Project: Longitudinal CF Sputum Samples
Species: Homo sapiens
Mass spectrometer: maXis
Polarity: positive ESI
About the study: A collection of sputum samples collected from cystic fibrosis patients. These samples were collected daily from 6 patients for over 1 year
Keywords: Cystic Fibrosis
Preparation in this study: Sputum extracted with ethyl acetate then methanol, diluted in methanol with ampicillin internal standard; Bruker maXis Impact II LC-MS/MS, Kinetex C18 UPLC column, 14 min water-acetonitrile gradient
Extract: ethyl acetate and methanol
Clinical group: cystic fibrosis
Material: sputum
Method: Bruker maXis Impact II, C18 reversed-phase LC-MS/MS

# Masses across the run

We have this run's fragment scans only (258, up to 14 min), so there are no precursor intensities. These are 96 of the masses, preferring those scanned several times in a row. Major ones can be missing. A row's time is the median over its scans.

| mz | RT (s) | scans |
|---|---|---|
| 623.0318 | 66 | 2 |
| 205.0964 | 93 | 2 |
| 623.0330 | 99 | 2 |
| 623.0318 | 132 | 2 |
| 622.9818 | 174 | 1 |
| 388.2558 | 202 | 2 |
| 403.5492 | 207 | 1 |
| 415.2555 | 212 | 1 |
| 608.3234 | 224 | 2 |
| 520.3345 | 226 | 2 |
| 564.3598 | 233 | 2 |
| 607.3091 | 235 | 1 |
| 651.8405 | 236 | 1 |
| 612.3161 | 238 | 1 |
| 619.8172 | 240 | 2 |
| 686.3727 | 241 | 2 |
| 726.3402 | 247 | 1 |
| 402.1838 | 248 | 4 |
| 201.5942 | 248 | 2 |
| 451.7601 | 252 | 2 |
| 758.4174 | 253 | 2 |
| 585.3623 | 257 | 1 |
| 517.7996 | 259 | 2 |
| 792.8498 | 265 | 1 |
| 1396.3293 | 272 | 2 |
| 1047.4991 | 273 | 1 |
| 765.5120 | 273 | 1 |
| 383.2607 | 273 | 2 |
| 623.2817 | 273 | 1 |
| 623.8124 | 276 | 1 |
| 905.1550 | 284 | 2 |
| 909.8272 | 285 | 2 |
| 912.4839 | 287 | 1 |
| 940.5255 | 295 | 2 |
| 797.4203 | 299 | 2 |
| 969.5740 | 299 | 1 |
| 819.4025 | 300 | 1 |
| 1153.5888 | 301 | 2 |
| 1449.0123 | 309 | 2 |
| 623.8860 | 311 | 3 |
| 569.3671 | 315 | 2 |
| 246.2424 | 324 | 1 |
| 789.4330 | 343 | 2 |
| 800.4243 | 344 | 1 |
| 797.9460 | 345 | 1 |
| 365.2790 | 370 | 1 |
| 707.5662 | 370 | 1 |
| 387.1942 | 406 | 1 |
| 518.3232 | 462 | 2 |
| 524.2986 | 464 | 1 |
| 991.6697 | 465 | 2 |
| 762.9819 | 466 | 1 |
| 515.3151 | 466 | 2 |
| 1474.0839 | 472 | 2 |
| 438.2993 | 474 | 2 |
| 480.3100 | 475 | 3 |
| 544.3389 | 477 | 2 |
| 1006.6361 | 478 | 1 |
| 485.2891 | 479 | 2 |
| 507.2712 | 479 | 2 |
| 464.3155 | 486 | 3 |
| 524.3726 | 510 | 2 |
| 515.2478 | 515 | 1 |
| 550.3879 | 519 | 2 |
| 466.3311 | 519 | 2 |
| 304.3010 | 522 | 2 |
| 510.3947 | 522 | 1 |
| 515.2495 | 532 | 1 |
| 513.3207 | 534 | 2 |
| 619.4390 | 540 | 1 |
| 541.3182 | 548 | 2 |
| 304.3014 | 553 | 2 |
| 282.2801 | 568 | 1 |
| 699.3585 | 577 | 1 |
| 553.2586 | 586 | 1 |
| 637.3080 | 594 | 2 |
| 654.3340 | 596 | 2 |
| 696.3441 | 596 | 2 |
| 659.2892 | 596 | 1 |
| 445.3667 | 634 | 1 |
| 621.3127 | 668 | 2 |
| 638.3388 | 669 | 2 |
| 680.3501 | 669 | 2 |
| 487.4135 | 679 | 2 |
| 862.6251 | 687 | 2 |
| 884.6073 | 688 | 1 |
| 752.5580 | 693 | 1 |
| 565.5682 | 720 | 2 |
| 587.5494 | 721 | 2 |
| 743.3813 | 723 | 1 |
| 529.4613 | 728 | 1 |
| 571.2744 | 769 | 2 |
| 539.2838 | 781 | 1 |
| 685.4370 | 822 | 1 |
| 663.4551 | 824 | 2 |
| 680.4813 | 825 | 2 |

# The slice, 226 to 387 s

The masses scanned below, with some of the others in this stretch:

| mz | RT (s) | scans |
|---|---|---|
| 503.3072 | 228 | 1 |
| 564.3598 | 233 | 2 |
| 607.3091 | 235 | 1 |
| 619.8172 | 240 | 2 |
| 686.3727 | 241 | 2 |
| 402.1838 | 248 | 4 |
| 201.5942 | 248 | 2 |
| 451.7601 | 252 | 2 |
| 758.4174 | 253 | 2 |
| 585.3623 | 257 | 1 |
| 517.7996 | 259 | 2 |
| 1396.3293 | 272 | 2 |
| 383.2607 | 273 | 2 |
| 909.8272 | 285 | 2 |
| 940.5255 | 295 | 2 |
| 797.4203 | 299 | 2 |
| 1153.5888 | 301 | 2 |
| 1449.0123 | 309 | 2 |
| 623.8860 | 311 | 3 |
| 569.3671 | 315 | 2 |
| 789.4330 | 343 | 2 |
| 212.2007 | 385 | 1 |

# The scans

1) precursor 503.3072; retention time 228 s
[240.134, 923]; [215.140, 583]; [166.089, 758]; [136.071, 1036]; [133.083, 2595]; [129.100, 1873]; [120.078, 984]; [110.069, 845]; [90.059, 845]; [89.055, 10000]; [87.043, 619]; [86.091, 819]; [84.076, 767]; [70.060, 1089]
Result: Best ion formula, uncertain: C22H47O12+. Another ion of the same compound would help confirm this. Much of the strong signal is not assigned to this ion.

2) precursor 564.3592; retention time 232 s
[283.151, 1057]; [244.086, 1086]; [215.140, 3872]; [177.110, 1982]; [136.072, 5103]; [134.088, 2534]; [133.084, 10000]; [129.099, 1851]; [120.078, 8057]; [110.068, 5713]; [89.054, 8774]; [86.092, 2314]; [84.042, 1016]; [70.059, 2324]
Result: Composition C24H54NO13+; not identified further. A better scan would help confirm this. Much of the strong signal is not assigned to this ion.

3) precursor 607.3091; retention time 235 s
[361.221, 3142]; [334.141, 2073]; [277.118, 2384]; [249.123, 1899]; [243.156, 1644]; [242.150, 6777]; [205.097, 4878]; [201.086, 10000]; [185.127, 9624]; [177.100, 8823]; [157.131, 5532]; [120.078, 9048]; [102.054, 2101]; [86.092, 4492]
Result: C28H43N6O9+; most likely C28H42N6O9 as [M+H]+. No structure assigned. Estimated probability 0.80.
Peak formulas, by exact mass:
  m/z 201.086 C8H13N2O4+
  m/z 205.097 C11H13N2O2+
  m/z 242.150 C11H20N3O3+
  m/z 249.123 C13H17N2O3+
Ranked candidates for C28H42N6O9 [M+H]+:
  CC(C)CC(NC(=O)C(C)N)C(=O)NCC(=O)NC(Cc1ccccc1)C(=O)NC(CCC(=O)O)C(=O)NC(C)C(=O)O (in silico) 11%
  none of these 89%

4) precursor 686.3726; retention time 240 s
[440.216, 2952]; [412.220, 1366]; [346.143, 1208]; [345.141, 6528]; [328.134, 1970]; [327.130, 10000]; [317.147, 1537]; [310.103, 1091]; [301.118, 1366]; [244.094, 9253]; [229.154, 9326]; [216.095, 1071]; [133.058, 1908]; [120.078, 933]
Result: C30H52N7O11+; most likely C30H51N7O11 as [M+H]+. No structure assigned. Estimated probability 0.80.
Peak formulas, by exact mass:
  m/z 229.154 C11H21N2O3+
  m/z 244.094 C10H10N7O+
  m/z 310.103 C13H16N3O6+
  m/z 345.141 C13H21N4O7+
  m/z 440.216 C21H32N2O8+•

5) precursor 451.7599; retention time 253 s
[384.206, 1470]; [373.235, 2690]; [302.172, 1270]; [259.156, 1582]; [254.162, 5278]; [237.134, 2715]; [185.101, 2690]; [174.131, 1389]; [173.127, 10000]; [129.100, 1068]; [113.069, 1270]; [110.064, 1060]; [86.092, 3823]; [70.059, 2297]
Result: No confident match or formula.

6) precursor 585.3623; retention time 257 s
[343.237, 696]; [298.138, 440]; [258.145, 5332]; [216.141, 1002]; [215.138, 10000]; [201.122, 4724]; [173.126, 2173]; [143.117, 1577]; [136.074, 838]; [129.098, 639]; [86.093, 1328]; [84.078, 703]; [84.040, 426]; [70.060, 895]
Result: C27H49N6O8+; most likely C27H48N6O8 as [M+H]+. No structure assigned. A better scan would help confirm this. Estimated probability 0.90.
Peak formulas, by exact mass:
  m/z 143.117 C7H15N2O+
  m/z 258.145 C11H20N3O4+
  m/z 343.237 C21H31N2O2+

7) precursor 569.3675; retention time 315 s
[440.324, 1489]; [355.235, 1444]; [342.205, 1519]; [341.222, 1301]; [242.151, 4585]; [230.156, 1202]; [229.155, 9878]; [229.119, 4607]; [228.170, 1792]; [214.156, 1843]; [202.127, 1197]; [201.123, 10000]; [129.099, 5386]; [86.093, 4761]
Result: C27H49N6O7+; most likely C27H48N6O7 as [M+H]+. No structure assigned. Estimated probability 0.71.
Peak formulas, by exact mass:
  m/z 201.123 C9H17N2O3+
  m/z 228.170 C11H22N3O2+
  m/z 229.155 C11H21N2O3+
  m/z 342.205 C18H30O6+•
  m/z 440.324 C22H42N5O4+

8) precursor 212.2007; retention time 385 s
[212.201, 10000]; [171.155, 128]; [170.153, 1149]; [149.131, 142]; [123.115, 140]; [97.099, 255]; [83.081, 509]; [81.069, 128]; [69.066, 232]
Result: Best ion formula, uncertain: C13H26NO+. A better scan would help confirm this.

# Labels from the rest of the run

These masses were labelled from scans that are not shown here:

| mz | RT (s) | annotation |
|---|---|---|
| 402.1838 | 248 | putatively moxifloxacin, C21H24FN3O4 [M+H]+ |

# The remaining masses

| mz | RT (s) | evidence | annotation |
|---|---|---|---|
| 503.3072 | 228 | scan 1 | tentatively C22H47O12+ (the spectrum may be mixed) |
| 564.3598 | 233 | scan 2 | probably C24H54NO13+ (the spectrum may be mixed) |
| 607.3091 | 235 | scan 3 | probably C28H42N6O9 [M+H]+ |
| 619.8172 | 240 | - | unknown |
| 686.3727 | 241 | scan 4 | probably C30H51N7O11 [M+H]+ |
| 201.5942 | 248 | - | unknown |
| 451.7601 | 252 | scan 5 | unknown |
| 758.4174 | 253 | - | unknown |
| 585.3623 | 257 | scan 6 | probably C27H48N6O8 [M+H]+ |
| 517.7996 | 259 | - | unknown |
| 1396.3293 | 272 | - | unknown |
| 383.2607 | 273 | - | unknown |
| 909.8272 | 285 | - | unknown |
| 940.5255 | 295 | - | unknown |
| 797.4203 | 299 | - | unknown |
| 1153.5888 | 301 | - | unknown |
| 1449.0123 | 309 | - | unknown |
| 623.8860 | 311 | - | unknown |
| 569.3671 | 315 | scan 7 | probably C27H48N6O7 [M+H]+ |
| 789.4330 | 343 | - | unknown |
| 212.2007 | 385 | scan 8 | tentatively C13H26NO+ |